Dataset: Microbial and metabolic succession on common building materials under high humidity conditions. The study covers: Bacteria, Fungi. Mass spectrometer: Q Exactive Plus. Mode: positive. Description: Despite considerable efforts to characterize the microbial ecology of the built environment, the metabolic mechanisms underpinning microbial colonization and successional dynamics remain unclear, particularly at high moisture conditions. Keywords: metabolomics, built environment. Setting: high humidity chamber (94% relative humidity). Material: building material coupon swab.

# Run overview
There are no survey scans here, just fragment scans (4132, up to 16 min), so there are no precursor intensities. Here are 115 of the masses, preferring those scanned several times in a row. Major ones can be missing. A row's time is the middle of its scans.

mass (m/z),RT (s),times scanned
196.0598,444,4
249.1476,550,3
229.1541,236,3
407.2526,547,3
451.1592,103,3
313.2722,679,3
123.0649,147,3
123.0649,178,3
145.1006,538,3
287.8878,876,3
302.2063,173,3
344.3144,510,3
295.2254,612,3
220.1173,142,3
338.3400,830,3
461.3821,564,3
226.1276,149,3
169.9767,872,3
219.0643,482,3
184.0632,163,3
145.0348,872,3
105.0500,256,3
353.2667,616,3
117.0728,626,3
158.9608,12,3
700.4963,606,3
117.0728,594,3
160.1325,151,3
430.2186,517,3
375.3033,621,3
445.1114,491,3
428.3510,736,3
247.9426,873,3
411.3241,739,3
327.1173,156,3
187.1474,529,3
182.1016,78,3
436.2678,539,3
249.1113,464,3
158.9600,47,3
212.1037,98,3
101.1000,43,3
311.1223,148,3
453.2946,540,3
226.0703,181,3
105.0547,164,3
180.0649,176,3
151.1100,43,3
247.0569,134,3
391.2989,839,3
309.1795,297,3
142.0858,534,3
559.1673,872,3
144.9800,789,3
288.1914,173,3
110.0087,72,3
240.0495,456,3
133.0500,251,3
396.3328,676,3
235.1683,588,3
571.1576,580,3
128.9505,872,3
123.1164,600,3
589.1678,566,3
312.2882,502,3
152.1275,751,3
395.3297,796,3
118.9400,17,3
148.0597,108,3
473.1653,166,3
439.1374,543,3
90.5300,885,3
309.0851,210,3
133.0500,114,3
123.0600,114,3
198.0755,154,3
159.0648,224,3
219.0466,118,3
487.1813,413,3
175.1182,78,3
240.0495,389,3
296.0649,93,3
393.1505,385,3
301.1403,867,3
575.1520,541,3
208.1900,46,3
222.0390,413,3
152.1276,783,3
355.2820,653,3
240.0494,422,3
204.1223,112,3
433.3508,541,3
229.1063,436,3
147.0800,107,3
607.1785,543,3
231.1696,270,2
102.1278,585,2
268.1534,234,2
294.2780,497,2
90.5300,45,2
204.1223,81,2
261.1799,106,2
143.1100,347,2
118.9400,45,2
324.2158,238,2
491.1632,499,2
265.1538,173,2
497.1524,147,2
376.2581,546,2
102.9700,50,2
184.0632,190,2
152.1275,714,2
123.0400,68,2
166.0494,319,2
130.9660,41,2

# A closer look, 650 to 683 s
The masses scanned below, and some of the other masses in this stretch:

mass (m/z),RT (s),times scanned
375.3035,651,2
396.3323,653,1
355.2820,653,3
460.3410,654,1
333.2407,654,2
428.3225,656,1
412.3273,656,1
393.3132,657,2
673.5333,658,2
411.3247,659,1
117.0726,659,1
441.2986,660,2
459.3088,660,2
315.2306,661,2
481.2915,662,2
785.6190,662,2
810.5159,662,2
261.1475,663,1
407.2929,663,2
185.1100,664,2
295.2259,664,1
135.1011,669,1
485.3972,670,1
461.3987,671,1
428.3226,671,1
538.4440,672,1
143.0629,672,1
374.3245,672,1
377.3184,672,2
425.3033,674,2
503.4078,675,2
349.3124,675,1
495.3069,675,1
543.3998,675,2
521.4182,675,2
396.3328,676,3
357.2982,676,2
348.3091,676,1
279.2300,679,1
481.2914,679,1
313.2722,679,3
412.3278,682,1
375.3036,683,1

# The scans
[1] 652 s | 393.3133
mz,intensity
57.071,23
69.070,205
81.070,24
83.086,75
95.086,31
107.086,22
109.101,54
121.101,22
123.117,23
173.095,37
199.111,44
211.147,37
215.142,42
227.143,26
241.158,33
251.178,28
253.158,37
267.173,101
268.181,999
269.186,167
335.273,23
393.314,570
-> Composition C28H41O+; not identified further.
Assigned peaks:
69.070 C5H9+
83.086 C6H11+
109.101 C8H13+
199.111 C14H15O+ (loss of C14H26)
215.142 C15H19O+ (loss of C13H22)
267.173 C19H23O+ (loss of C9H18)
268.181 C19H24O+•
393.314 C28H41O+ precursor

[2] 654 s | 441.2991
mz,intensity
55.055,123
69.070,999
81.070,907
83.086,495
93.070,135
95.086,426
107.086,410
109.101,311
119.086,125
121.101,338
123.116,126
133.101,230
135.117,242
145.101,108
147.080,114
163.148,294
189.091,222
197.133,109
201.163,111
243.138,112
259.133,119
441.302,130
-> Composition C28H41O4+; not identified further.
Assigned peaks:
55.055 C4H7+
69.070 C5H9+
81.070 C6H9+
83.086 C6H11+
93.070 C7H9+
95.086 C7H11+
107.086 C8H11+
109.101 C8H13+
119.086 C9H11+
121.101 C9H13+
123.116 C9H15+
133.101 C10H13+
135.117 C10H15+
145.101 C11H13+
147.080 C10H11O+
163.148 C12H19+
189.091 C12H13O2+
197.133 C15H17+
201.163 C15H21+
243.138 C16H19O2+ (loss of C12H22O2)
259.133 C16H19O3+ (loss of C12H22O)
441.302 C28H41O4+ precursor

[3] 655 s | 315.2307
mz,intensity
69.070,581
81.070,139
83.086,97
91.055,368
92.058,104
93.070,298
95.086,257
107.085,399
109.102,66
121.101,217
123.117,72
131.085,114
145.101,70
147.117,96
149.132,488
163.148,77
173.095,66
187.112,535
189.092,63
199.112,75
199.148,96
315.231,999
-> Composition C21H31O2+; not identified further.
Assigned peaks:
69.070 C5H9+
81.070 C6H9+
83.086 C6H11+
91.055 C7H7+
93.070 C7H9+
95.086 C7H11+
107.085 C8H11+
109.102 C8H13+
121.101 C9H13+ (loss of C12H18O2)
123.117 C9H15+ (loss of C12H16O2)
131.085 C10H11+ (loss of C11H20O2)
145.101 C11H13+ (loss of C10H18O2)
147.117 C11H15+ (loss of C10H16O2)
149.132 C11H17+ (loss of C10H14O2)
163.148 C12H19+ (loss of C9H12O2)
173.095 C12H13O+ (loss of C9H18O)
187.112 C13H15O+ (loss of C8H16O)
199.112 C14H15O+ (loss of C7H16O)
199.148 C15H19+ (loss of C6H12O2)
315.231 C21H31O2+ precursor

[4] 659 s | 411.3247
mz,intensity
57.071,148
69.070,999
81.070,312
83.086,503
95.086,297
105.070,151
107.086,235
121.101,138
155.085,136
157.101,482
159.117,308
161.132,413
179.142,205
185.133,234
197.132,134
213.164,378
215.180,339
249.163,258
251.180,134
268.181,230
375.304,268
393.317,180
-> Composition C28H43O2+; not identified further. Class: Steroids and steroid derivatives.
Assigned peaks:
57.071 C4H9+
69.070 C5H9+
81.070 C6H9+
83.086 C6H11+
95.086 C7H11+
105.070 C8H9+
107.086 C8H11+
121.101 C9H13+
155.085 C12H11+
157.101 C12H13+
159.117 C12H15+
161.132 C12H17+
185.133 C14H17+
197.132 C15H17+
213.164 C16H21+ (loss of C12H22O2)
215.180 C16H23+ (loss of C12H20O2)
251.180 C19H23+ (loss of C9H20O2)
268.181 C19H24O+•
375.304 C28H39+ (loss of 2 H2O)

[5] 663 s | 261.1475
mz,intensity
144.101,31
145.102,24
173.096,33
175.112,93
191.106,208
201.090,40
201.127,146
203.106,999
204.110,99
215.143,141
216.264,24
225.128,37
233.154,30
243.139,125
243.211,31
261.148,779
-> Composition C16H21O3+; not identified further.
Assigned peaks:
175.112 C12H15O+ (loss of C4H6O2)
191.106 C12H15O2+ (loss of C4H6O)
201.090 C13H13O2+ (loss of C3H8O)
201.127 C14H17O+ (loss of C2H4O2)
203.106 C13H15O2+ (loss of C3H6O)
215.143 C15H19O+ (loss of CH2O2)
243.139 C16H19O2+ (loss of H2O)
261.148 C16H21O3+ precursor

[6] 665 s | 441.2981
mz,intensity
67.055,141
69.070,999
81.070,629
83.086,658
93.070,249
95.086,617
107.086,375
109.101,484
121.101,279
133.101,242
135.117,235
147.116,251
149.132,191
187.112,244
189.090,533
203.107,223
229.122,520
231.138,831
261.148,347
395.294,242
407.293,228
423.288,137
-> Composition C28H41O4+; not identified further.
Assigned peaks:
67.055 C5H7+
69.070 C5H9+
81.070 C6H9+
83.086 C6H11+
93.070 C7H9+
95.086 C7H11+
107.086 C8H11+
109.101 C8H13+
121.101 C9H13+
133.101 C10H13+
135.117 C10H15+
147.116 C11H15+
149.132 C11H17+
187.112 C13H15O+
189.090 C12H13O2+
203.107 C13H15O2+
229.122 C15H17O2+
231.138 C15H19O2+
261.148 C16H21O3+ (loss of C12H20O)
395.294 C27H39O2+ (loss of CH2O2)
423.288 C28H39O3+ (loss of H2O)

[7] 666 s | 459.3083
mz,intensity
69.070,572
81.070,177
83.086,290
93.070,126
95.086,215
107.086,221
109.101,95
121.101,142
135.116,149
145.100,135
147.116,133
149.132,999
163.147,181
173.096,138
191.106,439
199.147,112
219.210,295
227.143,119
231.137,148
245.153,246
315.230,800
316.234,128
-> Composition C28H43O5+; not identified further. Class: Prenol lipids.
Assigned peaks:
69.070 C5H9+
81.070 C6H9+
83.086 C6H11+
93.070 C7H9+
95.086 C7H11+
107.086 C8H11+
109.101 C8H13+
121.101 C9H13+
135.116 C10H15+
145.100 C11H13+
147.116 C11H15+
149.132 C11H17+
163.147 C12H19+
173.096 C12H13O+
191.106 C12H15O2+
199.147 C15H19+
219.210 C16H27+
227.143 C16H19O+
231.137 C15H19O2+
245.153 C16H21O2+
315.230 C21H31O2+ (loss of C7H12O3)

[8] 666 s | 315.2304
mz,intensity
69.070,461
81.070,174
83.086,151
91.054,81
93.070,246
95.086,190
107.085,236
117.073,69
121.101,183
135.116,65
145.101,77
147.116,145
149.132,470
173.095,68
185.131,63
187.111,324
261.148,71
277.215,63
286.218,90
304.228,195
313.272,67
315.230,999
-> Composition C21H31O2+; not identified further.
Assigned peaks:
69.070 C5H9+
81.070 C6H9+
83.086 C6H11+
91.054 C7H7+
93.070 C7H9+
95.086 C7H11+
107.085 C8H11+
121.101 C9H13+ (loss of C12H18O2)
135.116 C10H15+ (loss of C11H16O2)
145.101 C11H13+ (loss of C10H18O2)
147.116 C11H15+ (loss of C10H16O2)
149.132 C11H17+ (loss of C10H14O2)
173.095 C12H13O+ (loss of C9H18O)
187.111 C13H15O+ (loss of C8H16O)
277.215 C18H29O2+ (loss of C3H2)
315.230 C21H31O2+ precursor

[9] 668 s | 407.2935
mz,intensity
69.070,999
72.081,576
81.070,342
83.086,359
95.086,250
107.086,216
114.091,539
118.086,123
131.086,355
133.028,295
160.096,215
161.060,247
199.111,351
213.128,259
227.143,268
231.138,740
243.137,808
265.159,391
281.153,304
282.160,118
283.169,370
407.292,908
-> Composition C28H39O2+; not identified further. Another ion of the same compound would help confirm this.
Assigned peaks:
69.070 C5H9+
81.070 C6H9+
83.086 C6H11+
95.086 C7H11+
107.086 C8H11+
131.086 C10H11+
133.028 C8H5O2+
161.060 C10H9O2+
199.111 C14H15O+
213.128 C15H17O+ (loss of C13H22O)
227.143 C16H19O+ (loss of C12H20O)
231.138 C15H19O2+ (loss of C13H20)
243.137 C16H19O2+ (loss of C12H20)
265.159 C19H21O+ (loss of C9H18O)
281.153 C19H21O2+ (loss of C9H18)
282.160 C19H22O2+•
283.169 C19H23O2+ (loss of C9H16)
407.292 C28H39O2+ precursor

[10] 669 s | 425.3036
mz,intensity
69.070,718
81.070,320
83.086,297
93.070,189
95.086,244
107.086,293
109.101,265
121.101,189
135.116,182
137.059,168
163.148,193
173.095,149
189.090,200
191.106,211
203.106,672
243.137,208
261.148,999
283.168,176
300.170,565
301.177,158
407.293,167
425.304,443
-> Composition C28H41O3+; not identified further.
Assigned peaks:
69.070 C5H9+
81.070 C6H9+
83.086 C6H11+
93.070 C7H9+
95.086 C7H11+
107.086 C8H11+
109.101 C8H13+
121.101 C9H13+
135.116 C10H15+
137.059 C8H9O2+
163.148 C12H19+
173.095 C12H13O+
189.090 C12H13O2+
191.106 C12H15O2+
203.106 C13H15O2+
243.137 C16H19O2+ (loss of C12H22O)
261.148 C16H21O3+ (loss of C12H20)
283.168 C19H23O2+ (loss of C9H18O)
300.170 C19H24O3+•
407.293 C28H39O2+ (loss of H2O)
425.304 C28H41O3+ precursor

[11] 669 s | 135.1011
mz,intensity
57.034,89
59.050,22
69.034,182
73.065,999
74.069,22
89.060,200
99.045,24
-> [M+H]+ of C6H14O3, probably 2-(2-Ethoxyethoxy)ethanol, CCOCCOCCO. Class: Organooxygen compounds.
Assigned peaks:
57.034 C3H5O+
69.034 C4H5O+
73.065 C4H9O+ (loss of C2H6O2)
89.060 C4H9O2+ (loss of C2H6O)
Structure candidates for C6H14O3 [M+H]+, most likely first:
2-(2-Ethoxyethoxy)ethanol, CCOCCOCCO, p=0.77
other, p=0.23

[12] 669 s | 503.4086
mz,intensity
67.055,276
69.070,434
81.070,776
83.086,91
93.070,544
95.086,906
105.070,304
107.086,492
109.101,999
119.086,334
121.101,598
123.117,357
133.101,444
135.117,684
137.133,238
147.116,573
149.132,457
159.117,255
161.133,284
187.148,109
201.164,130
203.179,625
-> Composition C32H55O4+; not identified further. Class: Prenol lipids.
Assigned peaks:
67.055 C5H7+
69.070 C5H9+
81.070 C6H9+
83.086 C6H11+
93.070 C7H9+
95.086 C7H11+
105.070 C8H9+
107.086 C8H11+
109.101 C8H13+
119.086 C9H11+
121.101 C9H13+
123.117 C9H15+
133.101 C10H13+
135.117 C10H15+
137.133 C10H17+
147.116 C11H15+
149.132 C11H17+
159.117 C12H15+
161.133 C12H17+
187.148 C14H19+
201.164 C15H21+
203.179 C15H23+

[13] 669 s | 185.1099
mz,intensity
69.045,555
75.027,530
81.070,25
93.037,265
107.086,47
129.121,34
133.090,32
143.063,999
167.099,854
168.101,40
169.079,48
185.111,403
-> Losses from the precursor: H2O to 167.099, C3H6 to 143.063. Small ions: 69.045 C3H5N2+.

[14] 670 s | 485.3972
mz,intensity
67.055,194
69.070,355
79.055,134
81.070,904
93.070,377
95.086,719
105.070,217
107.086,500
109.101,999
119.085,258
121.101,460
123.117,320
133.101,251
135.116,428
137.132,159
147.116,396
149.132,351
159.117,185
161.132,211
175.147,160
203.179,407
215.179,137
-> Likely formula C32H52O3 ([M+H]+, ion C32H53O3+). Class: Prenol lipids.
Assigned peaks:
67.055 C5H7+
69.070 C5H9+
79.055 C6H7+
81.070 C6H9+
93.070 C7H9+
95.086 C7H11+
105.070 C8H9+
107.086 C8H11+
109.101 C8H13+
119.085 C9H11+
121.101 C9H13+
123.117 C9H15+
133.101 C10H13+
135.116 C10H15+
137.132 C10H17+
147.116 C11H15+
149.132 C11H17+
159.117 C12H15+
161.132 C12H17+
203.179 C15H23+
215.179 C16H23+
Structure candidates for C32H52O3 [M+H]+, most likely first:
CC(=O)OC1CCC2(C)C(CCC3(C)C2CCC2C4C5OCC4(CCC5(C)C)CCC23C)C1(C)C, p=0.07
CC(=O)OC1CCC2(C)C3=C(CCC2C1(C)C)C1(C)CCC(C(C)CCC(=O)C(C)C)C1(C)CC3, p=0.06
CC(=O)OC1CCC23CC24CCC2(C)C(C(C)CCC(=O)C(C)C)CCC2(C)C4CCC3C1(C)C, p=0.03
CC(=O)OC1CC(C)(C)C2CCC3(C)C(CCC4C5C6OCC5(CCC6(C)C)CCC43C)C2(C)C1, p=0.03
other, p=0.81

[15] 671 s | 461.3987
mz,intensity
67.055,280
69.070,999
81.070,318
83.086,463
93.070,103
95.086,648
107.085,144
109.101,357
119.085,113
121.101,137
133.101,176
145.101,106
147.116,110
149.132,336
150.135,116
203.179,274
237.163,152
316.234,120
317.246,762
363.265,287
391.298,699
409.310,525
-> Small ions: 149.132 C11H17+, 145.101 C11H13+, 133.101 C10H13+, 121.101 C9H13+, 119.085 C9H11+, 109.101 C8H13+, 107.085 C8H11+, 95.086 C7H11+, 93.070 C7H9+, 83.086 C6H11+, 81.070 C6H9+, 69.070 C5H9+, 67.055 C5H7+.

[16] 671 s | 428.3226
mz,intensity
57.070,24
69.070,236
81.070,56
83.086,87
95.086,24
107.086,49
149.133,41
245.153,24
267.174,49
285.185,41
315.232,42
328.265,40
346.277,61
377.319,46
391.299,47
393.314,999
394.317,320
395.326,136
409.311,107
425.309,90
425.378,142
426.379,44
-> Small ions: 83.086 C6H11+, 81.070 C6H9+, 69.070 C5H9+.

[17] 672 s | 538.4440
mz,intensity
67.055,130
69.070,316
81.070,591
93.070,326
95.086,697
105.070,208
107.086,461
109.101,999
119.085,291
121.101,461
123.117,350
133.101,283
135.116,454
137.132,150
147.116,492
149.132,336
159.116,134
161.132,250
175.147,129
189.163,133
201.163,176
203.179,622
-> Likely formula C32H56O5 ([M+NH4]+, ion C32H60NO5+). Class: Prenol lipids.
Assigned peaks:
67.055 C5H7+
69.070 C5H9+
81.070 C6H9+
93.070 C7H9+
95.086 C7H11+
105.070 C8H9+
107.086 C8H11+
109.101 C8H13+
119.085 C9H11+
121.101 C9H13+
123.117 C9H15+
133.101 C10H13+
135.116 C10H15+
137.132 C10H17+
147.116 C11H15+
149.132 C11H17+
159.116 C12H15+
161.132 C12H17+
175.147 C13H19+
189.163 C14H21+
201.163 C15H21+
203.179 C15H23+

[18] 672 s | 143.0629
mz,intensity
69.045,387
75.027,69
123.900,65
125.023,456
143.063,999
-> Composition C6H11N2S+; not identified further. A better scan would help confirm this.

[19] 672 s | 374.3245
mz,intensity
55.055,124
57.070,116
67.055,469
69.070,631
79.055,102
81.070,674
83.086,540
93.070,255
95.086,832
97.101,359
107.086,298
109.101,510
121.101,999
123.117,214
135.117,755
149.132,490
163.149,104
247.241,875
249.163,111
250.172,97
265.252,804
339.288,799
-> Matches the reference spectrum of MG 18:1: C21H40O4, ion [M+NH4]+. Compound class: monoacylglycerol.
Assigned peaks:
79.055 C6H7+
81.070 C6H9+
83.086 C6H11+
93.070 C7H9+
95.086 C7H11+
97.101 C7H13+
107.086 C8H11+
109.101 C8H13+
121.101 C9H13+
123.117 C9H15+
135.117 C10H15+
149.132 C11H17+
163.149 C12H19+
247.241 C18H31+
265.252 C18H33O+
339.288 C21H39O3+ (loss of H2O + NH3)

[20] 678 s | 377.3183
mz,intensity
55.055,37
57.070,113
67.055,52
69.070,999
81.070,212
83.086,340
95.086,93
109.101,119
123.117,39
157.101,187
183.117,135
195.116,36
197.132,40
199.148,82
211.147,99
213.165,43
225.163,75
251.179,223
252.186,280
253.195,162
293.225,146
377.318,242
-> Composition C28H41+; not identified further. Class: Steroids and steroid derivatives.
Assigned peaks:
57.070 C4H9+
67.055 C5H7+
69.070 C5H9+
81.070 C6H9+
83.086 C6H11+
95.086 C7H11+
109.101 C8H13+
157.101 C12H13+
183.117 C14H15+ (loss of C14H26)
197.132 C15H17+ (loss of C13H24)
199.148 C15H19+ (loss of C13H22)
211.147 C16H19+ (loss of C12H22)
225.163 C17H21+ (loss of C11H20)
251.179 C19H23+ (loss of C9H18)
253.195 C19H25+ (loss of C9H16)
293.225 C22H29+ (loss of C6H12)
377.318 C28H41+ precursor

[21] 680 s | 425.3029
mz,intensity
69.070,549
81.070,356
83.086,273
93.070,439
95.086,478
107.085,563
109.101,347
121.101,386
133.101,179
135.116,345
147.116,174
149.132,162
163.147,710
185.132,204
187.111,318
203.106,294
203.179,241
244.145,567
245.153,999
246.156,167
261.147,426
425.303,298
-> Ion formula probably C28H41O3+.
Assigned peaks:
69.070 C5H9+
81.070 C6H9+
83.086 C6H11+
93.070 C7H9+
95.086 C7H11+
107.085 C8H11+
109.101 C8H13+
121.101 C9H13+
133.101 C10H13+
135.116 C10H15+
147.116 C11H15+
149.132 C11H17+
163.147 C12H19+
185.132 C14H17+
187.111 C13H15O+
203.106 C13H15O2+
203.179 C15H23+
244.145 C16H20O2+•
245.153 C16H21O2+ (loss of C12H20O)
261.147 C16H21O3+ (loss of C12H20)
425.303 C28H41O3+ precursor

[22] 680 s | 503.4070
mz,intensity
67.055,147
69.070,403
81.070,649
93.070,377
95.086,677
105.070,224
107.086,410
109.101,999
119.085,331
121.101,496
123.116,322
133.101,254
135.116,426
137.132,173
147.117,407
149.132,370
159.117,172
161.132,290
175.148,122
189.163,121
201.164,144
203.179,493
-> Comes out with scan 17, and the two masses fit one molecule, C32H56O5, as [M+NH4]+ there and [M+H-H2O]+ here. That would make the ion C32H55O4+.
Assigned peaks:
67.055 C5H7+
69.070 C5H9+
81.070 C6H9+
93.070 C7H9+
95.086 C7H11+
105.070 C8H9+
107.086 C8H11+
109.101 C8H13+
119.085 C9H11+
121.101 C9H13+
123.116 C9H15+
133.101 C10H13+
135.116 C10H15+
137.132 C10H17+
147.117 C11H15+
149.132 C11H17+
159.117 C12H15+
161.132 C12H17+
175.148 C13H19+
189.163 C14H21+
201.164 C15H21+
203.179 C15H23+

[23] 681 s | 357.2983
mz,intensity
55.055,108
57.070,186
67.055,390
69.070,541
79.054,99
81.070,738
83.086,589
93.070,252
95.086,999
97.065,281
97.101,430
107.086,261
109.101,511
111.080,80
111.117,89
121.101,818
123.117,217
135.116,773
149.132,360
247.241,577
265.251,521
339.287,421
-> Comes out with scan 19, and together they fit one molecule, C21H40O4, as [M+NH4]+ there and [M+H]+ here. [M+H]+ of MG 18:1, C21H40O4.
Assigned peaks:
55.055 C4H7+
57.070 C4H9+
67.055 C5H7+
69.070 C5H9+
79.054 C6H7+
81.070 C6H9+
83.086 C6H11+
93.070 C7H9+
95.086 C7H11+
97.065 C6H9O+
97.101 C7H13+
107.086 C8H11+
109.101 C8H13+
111.080 C7H11O+
111.117 C8H15+
121.101 C9H13+
123.117 C9H15+
135.116 C10H15+
149.132 C11H17+
247.241 C18H31+

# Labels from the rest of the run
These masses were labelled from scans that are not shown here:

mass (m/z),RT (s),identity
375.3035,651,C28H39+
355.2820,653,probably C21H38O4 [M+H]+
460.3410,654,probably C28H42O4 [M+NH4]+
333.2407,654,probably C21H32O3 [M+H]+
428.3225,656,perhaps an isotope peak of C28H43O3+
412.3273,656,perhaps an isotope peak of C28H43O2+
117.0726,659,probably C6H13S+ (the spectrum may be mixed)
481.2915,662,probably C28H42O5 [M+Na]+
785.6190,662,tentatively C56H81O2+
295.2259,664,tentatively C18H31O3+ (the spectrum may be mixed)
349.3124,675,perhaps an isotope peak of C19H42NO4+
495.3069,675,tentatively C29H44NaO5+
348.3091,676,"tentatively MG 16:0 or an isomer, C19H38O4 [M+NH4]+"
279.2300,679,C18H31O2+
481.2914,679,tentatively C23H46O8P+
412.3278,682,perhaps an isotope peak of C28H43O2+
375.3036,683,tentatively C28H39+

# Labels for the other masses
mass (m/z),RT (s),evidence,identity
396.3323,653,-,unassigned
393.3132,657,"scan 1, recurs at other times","C28H41O+ (perhaps background, or a peak's tail)"
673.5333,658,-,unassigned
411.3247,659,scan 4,C28H43O2+
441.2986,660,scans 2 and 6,C28H41O4+
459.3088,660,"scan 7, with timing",probably [M+H]+ of the molecule that gives 481.2915 (C28H42O5)
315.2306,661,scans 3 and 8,C21H31O2+
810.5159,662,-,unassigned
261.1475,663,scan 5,C16H21O3+
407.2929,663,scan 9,probably C28H39O2+
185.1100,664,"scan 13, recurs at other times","unassigned (perhaps background, or a peak's tail)"
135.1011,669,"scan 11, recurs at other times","likely 2-(2-Ethoxyethoxy)ethanol, C6H14O3 [M+H]+, usually a lab contaminant (perhaps background, or a peak's tail)"
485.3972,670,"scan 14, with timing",probably [M+H-2H2O]+ of the molecule that gives 538.4440 (C32H56O5)
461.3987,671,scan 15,unassigned
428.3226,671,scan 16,unassigned
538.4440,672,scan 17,probably C32H56O5 [M+NH4]+
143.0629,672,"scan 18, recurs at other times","probably C6H11N2S+ (perhaps background, or a peak's tail)"
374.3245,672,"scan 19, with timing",probably [M+NH4]+ of the molecule that gives 357.2982 (MG 18:1)
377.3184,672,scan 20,C28H41+
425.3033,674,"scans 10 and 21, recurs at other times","C28H41O3+ (perhaps background, or a peak's tail)"
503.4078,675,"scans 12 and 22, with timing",probably [M+H-H2O]+ of the molecule that gives 538.4440 (C32H56O5)
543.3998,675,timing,probably [M+Na]+ of the molecule that gives 538.4440 (C32H56O5)
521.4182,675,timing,probably [M+H]+ of the molecule that gives 538.4440 (C32H56O5)
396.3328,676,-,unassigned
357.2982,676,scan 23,"MG 18:1, C21H40O4 [M+H]+"
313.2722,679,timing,probably [M+H-H2O]+ of the molecule that gives 348.3091 (tentatively MG 16:0 or an isomer)

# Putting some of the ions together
- At 662 s, 2 masses probably come from one molecule, C28H42O5: 481.2915 [M+Na]+ and 459.3088 [M+H]+.
- At 672 s, 5 masses probably come from one molecule, C32H56O5: 538.4440 [M+NH4]+, 521.4182 [M+H]+, 543.3998 [M+Na]+, 503.4078 [M+H-H2O]+ and 485.3972 [M+H-2H2O]+.
- At 676 s, 2 masses probably come from one molecule, MG 18:1 (C21H40O4): 357.2982 [M+H]+ and 374.3245 [M+NH4]+.
- At 676 s, 2 masses probably come from one molecule, tentatively MG 16:0 or an isomer (C19H38O4): 348.3091 [M+NH4]+ and 313.2722 [M+H-H2O]+.